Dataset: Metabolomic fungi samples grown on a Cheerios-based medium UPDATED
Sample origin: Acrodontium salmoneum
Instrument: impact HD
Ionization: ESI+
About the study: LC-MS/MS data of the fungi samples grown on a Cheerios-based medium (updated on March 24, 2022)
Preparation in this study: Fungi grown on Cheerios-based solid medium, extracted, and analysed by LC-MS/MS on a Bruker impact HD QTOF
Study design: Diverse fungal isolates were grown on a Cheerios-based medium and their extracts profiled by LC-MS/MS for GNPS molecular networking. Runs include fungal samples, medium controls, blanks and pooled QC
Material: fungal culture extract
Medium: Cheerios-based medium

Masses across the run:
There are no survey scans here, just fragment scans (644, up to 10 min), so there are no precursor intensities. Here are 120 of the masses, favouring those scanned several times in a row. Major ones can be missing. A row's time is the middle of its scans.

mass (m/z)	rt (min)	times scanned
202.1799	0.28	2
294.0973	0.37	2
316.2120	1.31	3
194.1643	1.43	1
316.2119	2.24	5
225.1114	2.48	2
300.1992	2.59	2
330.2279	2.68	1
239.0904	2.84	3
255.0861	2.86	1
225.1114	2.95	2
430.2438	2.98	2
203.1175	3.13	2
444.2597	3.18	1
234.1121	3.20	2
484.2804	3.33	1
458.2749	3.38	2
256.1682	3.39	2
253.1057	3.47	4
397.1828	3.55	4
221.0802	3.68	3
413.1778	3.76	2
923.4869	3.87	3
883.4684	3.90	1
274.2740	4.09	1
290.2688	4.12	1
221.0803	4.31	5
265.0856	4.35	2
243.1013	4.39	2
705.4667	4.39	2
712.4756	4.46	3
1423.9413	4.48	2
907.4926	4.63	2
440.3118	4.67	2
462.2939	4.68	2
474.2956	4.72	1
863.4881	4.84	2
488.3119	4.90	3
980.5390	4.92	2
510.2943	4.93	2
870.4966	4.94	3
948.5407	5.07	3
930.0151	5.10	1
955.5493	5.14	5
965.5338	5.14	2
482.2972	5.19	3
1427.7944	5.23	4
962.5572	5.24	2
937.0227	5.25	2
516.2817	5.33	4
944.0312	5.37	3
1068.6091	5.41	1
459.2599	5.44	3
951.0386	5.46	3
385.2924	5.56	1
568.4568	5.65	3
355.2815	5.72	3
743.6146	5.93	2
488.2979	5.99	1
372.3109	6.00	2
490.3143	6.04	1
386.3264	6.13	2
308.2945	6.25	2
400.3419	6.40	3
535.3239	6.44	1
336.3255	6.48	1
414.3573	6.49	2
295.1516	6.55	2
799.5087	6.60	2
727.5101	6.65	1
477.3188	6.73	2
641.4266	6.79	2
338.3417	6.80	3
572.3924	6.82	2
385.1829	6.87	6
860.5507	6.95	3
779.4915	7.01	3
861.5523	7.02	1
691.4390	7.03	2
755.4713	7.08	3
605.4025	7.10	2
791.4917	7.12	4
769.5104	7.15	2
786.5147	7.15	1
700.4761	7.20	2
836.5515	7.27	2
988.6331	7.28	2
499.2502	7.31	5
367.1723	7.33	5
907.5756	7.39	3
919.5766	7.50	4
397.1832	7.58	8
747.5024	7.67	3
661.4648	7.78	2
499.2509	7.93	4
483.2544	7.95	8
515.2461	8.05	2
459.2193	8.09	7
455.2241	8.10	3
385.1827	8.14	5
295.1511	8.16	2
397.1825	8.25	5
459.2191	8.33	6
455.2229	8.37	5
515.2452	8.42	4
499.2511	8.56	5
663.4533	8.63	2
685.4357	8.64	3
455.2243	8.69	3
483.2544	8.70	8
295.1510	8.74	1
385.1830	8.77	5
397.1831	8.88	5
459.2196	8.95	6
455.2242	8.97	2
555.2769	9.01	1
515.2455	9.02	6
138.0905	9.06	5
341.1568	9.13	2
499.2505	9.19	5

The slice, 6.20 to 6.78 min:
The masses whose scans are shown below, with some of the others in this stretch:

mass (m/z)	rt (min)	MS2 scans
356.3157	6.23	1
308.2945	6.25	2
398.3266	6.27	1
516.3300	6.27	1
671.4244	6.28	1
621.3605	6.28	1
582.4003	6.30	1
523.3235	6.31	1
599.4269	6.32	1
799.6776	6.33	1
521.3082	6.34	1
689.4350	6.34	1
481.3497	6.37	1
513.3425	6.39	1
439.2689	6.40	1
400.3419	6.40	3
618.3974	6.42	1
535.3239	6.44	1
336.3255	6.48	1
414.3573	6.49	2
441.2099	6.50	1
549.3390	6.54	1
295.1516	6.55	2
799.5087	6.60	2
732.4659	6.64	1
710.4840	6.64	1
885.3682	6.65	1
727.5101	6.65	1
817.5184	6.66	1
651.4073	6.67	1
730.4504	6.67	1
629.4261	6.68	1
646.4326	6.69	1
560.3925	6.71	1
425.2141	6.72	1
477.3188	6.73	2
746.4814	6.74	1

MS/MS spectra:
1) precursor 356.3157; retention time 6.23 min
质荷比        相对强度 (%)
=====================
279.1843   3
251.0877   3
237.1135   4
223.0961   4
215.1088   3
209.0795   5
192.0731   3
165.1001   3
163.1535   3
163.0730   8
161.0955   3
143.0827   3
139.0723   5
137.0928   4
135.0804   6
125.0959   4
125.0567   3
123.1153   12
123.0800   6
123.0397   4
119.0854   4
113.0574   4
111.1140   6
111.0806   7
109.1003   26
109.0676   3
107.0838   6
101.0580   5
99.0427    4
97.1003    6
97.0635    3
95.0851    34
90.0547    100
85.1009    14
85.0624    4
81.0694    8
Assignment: C21H41NO3, [M+H]+: CCCCCCCCCCCCCCCCCC(=O)NC(C)C(=O)O or an isomer (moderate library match). Branching and double-bond position are not determined by this spectrum.
Peak assignments:
81.0694 C6H9+
85.1009 C6H13+
90.0547 C3H8NO2+
95.0851 C7H11+
97.1003 C7H13+
109.1003 C8H13+
123.1153 C9H15+

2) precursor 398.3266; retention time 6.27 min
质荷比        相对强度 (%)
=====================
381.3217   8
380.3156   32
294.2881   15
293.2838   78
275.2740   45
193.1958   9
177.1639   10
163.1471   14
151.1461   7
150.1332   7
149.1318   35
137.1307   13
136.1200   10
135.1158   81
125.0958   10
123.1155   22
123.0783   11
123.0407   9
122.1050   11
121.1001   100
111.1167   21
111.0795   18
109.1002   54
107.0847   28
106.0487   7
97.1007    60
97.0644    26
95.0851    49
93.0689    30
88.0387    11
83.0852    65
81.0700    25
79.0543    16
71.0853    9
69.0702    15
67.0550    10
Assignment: Composition C23H44NO4+; not identified further.
Peak assignments:
69.0702 C5H9+
71.0853 C5H11+
79.0543 C6H7+
81.0700 C6H9+
83.0852 C6H11+
88.0387 C3H6NO2+
93.0689 C7H9+
95.0851 C7H11+
97.0644 C6H9O+
97.1007 C7H13+
106.0487 C3H8NO3+
107.0847 C8H11+
109.1002 C8H13+
111.0795 C7H11O+
111.1167 C8H15+
121.1001 C9H13+
123.1155 C9H15+
125.0958 C8H13O+
135.1158 C10H15+
149.1318 C11H17+
163.1471 C12H19+

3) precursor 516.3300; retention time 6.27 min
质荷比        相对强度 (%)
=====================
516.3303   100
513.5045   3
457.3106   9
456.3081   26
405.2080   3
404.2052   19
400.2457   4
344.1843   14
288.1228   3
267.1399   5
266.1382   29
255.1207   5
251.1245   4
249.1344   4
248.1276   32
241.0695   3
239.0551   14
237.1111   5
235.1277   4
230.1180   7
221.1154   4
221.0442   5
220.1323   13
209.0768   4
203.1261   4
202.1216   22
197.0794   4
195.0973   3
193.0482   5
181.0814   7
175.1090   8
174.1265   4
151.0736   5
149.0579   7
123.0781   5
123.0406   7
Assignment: Neutral losses: C2H4O2 to 456.3081. By mass alone: 174.1265 C12H16N+.

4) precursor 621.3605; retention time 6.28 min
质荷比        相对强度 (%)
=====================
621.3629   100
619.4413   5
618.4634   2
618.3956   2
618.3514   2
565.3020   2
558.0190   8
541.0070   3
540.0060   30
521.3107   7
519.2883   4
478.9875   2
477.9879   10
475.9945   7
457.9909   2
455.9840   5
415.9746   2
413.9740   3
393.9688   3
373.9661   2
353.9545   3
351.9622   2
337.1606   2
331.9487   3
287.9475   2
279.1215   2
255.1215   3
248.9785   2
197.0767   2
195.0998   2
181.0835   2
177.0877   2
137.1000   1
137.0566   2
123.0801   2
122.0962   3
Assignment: By mass alone: 122.0962 C8H12N+.

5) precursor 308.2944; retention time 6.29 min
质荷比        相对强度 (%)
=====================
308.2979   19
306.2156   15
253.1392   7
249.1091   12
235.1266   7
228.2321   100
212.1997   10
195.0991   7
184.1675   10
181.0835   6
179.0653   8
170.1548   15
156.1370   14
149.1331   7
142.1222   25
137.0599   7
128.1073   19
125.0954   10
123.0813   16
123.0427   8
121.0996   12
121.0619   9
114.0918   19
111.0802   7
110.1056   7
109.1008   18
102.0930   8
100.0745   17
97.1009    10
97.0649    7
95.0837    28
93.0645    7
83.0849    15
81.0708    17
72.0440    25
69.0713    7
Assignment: Composition C20H38NO+; not identified further. This scan alone may not settle the call.

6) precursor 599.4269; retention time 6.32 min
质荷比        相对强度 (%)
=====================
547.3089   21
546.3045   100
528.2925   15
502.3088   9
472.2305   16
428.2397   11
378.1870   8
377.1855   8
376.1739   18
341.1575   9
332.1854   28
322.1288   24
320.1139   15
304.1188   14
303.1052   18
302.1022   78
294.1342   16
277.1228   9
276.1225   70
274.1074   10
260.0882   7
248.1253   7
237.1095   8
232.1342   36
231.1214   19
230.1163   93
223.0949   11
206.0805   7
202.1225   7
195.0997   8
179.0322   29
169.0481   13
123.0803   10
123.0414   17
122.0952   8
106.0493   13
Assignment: By mass alone: 122.0952 C8H12N+, 106.0493 C3H8NO3+.

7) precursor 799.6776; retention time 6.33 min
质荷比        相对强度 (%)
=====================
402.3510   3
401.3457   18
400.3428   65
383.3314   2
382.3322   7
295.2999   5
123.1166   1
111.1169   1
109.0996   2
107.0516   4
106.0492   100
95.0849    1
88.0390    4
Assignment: Ion formula probably C46H91N2O8+. Another ion of the same compound would help confirm this.
Peak assignments:
88.0390 C3H6NO2+
106.0492 C3H8NO3+
400.3428 C26H44N2O+•

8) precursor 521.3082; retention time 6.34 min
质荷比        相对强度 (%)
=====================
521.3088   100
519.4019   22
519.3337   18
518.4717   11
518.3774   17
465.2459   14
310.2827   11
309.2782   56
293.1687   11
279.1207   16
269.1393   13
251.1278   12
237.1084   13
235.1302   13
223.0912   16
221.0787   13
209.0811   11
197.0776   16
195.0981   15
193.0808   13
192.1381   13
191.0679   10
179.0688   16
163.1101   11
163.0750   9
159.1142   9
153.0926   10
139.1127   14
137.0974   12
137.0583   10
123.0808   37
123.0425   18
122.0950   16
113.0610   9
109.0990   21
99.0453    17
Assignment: Composition C27H46NaO8+; not identified further. This scan alone may not settle the call.

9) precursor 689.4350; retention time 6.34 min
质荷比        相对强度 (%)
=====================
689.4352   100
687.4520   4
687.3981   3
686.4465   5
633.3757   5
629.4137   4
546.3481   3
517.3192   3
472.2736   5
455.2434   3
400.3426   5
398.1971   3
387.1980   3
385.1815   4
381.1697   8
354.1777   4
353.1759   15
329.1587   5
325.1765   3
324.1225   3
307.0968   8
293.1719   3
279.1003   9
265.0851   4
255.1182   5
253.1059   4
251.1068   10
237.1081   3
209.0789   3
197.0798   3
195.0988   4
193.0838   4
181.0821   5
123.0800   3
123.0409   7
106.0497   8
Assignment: By mass alone: 106.0497 C3H8NO3+.

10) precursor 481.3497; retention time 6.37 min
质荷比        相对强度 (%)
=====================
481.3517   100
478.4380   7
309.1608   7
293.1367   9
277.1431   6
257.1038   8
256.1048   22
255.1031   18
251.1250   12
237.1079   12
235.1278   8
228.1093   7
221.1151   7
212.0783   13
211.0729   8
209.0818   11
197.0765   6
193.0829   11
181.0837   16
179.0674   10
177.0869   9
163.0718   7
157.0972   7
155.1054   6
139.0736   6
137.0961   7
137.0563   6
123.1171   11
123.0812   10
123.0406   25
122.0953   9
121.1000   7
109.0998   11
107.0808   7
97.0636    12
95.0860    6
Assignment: By mass alone: 122.0953 C8H12N+, 121.1000 C9H13+, 107.0808 C3H11N2O2+.

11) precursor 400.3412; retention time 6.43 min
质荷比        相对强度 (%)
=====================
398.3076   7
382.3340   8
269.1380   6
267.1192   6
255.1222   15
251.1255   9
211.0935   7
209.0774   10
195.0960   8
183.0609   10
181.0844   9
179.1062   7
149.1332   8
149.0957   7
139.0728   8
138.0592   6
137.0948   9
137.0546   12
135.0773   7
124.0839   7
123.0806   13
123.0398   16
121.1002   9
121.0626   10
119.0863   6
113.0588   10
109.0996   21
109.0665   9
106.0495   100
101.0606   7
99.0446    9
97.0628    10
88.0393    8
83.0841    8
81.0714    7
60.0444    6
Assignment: Composition C23H46NO4+; not identified further.
Peak assignments:
60.0444 C2H6NO+
88.0393 C3H6NO2+
106.0495 C3H8NO3+
113.0588 C6H9O2+
121.1002 C9H13+
137.0948 C9H13O+
149.0957 C10H13O+
179.1062 C11H15O2+
181.0844 C10H13O3+

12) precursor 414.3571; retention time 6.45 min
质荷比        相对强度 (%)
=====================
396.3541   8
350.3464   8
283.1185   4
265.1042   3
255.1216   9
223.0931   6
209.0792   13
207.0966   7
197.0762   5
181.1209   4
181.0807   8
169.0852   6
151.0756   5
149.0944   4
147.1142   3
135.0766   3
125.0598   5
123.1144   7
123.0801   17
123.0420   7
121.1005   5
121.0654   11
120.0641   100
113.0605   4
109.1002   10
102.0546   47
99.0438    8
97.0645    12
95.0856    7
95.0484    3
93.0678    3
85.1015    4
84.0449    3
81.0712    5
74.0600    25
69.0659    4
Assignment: Composition C24H48NO4+; not identified further. Class: Carboxylic acids and derivatives.
Peak assignments:
74.0600 C3H8NO+
95.0856 C7H11+
97.0645 C6H9O+
99.0438 C5H7O2+
102.0546 C4H8NO2+
109.1002 C8H13+
120.0641 C4H10NO3+
121.1005 C9H13+
125.0598 C7H9O2+
169.0852 C9H13O3+

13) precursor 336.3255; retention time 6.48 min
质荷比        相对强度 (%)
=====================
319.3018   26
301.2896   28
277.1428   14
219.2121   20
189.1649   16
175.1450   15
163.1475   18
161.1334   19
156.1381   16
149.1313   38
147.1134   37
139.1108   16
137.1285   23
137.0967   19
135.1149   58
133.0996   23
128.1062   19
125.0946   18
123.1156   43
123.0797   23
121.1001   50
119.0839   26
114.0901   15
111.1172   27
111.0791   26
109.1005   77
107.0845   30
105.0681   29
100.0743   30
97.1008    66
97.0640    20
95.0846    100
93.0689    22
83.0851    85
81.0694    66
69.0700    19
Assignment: Ion C22H42NO+, likely [M+H]+ of C22H41NO; structure open.
Peak assignments:
69.0700 C5H9+
81.0694 C6H9+
83.0851 C6H11+
93.0689 C7H9+
95.0846 C7H11+
97.0640 C6H9O+
97.1008 C7H13+
100.0743 C5H10NO+
107.0845 C8H11+
109.1005 C8H13+
111.0791 C7H11O+
114.0901 C6H12NO+
119.0839 C9H11+
121.1001 C9H13+
123.1156 C9H15+
125.0946 C8H13O+
128.1062 C7H14NO+
133.0996 C10H13+
139.1108 C9H15O+
149.1313 C11H17+
156.1381 C9H18NO+
163.1475 C12H19+

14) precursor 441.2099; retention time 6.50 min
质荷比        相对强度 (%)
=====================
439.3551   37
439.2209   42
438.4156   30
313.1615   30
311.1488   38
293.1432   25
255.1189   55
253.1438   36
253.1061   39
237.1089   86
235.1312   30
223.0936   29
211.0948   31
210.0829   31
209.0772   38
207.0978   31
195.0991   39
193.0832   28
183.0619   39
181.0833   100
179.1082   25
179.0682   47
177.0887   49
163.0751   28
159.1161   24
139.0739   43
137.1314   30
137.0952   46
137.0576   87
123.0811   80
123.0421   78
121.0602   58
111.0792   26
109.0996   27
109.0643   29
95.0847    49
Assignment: Ion C20H34NaO9+, likely [M+Na]+ of C20H34O9; structure open. This scan alone may not settle the call.
Peak assignments:
95.0847 C7H11+
109.0643 C7H9O+
109.0996 C8H13+
111.0792 C7H11O+
137.0952 C9H13O+
137.1314 C10H17+
139.0739 C8H11O2+
159.1161 C12H15+
163.0751 C10H11O2+
181.0833 C8H14NaO3+
183.0619 C7H12NaO4+
193.0832 C9H14NaO3+
207.0978 C10H16NaO3+
209.0772 C9H14NaO4+
211.0948 C11H15O4+
223.0936 C10H16NaO4+
235.1312 C14H19O3+
237.1089 C11H18NaO4+
253.1061 C13H17O5+
255.1189 C11H20NaO5+
313.1615 C14H26NaO6+

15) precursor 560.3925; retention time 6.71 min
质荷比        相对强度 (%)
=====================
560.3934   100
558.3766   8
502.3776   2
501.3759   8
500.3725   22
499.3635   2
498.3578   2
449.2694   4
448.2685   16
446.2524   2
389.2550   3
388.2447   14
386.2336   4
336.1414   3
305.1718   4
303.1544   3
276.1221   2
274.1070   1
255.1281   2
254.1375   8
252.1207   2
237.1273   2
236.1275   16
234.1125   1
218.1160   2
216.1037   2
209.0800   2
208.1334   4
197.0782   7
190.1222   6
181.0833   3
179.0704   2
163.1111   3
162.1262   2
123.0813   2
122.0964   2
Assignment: By mass alone: 163.1111 C11H15O+, 162.1262 C11H16N+, 122.0964 C8H12N+.

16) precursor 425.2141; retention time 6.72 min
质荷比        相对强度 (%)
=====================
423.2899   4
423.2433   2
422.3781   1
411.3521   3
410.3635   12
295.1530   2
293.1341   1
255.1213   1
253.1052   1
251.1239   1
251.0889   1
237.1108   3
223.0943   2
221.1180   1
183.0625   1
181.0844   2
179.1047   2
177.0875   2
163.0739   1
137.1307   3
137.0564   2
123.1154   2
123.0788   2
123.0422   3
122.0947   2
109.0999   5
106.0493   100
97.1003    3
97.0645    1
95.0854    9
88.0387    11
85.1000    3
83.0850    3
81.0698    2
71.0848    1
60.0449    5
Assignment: Composition C20H34NaO8+; not identified further. This scan alone may not settle the call. Some main peaks are unassigned, so the spectrum may be mixed.

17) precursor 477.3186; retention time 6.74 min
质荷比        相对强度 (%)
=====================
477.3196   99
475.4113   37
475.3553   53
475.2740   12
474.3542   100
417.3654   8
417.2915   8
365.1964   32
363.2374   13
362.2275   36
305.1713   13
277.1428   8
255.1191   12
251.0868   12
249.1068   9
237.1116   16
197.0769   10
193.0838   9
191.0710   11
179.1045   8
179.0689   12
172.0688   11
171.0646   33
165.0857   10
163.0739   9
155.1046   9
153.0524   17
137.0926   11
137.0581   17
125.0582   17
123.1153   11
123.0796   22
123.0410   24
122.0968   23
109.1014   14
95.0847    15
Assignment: By mass alone: 95.0847 C7H11+.

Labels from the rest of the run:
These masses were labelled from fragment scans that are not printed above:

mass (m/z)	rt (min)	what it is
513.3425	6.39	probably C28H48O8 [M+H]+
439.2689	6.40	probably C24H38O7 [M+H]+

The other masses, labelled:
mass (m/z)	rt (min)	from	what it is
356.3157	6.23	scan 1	tentatively CCCCCCCCCCCCCCCCCC(=O)NC(C)C(=O)O or an isomer, C21H41NO3 [M+H]+
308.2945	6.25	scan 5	probably C20H38NO+
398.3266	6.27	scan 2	C23H44NO4+
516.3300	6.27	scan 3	no label
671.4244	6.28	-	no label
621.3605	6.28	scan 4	no label
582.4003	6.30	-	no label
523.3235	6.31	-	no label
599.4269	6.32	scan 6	no label
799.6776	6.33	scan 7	tentatively C46H91N2O8+
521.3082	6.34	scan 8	probably C27H46NaO8+
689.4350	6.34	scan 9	no label
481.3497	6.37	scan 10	no label
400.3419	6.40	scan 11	C23H46NO4+
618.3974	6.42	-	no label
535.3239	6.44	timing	probably [M+Na]+ of the molecule that gives 513.3425 (C28H48O8)
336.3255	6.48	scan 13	probably C22H41NO [M+H]+
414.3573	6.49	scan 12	C24H48NO4+
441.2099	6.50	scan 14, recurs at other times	probably C20H34O9 [M+Na]+ (perhaps background, or a peak's tail)
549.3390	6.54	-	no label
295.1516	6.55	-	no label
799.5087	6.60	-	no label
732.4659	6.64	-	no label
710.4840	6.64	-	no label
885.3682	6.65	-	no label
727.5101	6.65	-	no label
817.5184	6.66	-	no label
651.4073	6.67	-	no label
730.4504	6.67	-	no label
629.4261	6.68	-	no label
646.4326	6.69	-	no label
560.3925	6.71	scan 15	no label
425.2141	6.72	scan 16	probably C20H34NaO8+ (the spectrum may be mixed)
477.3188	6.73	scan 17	no label
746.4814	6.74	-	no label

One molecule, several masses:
- At 6.39 min, 2 masses probably come from one molecule, C28H48O8: 513.3425 [M+H]+ and 535.3239 [M+Na]+.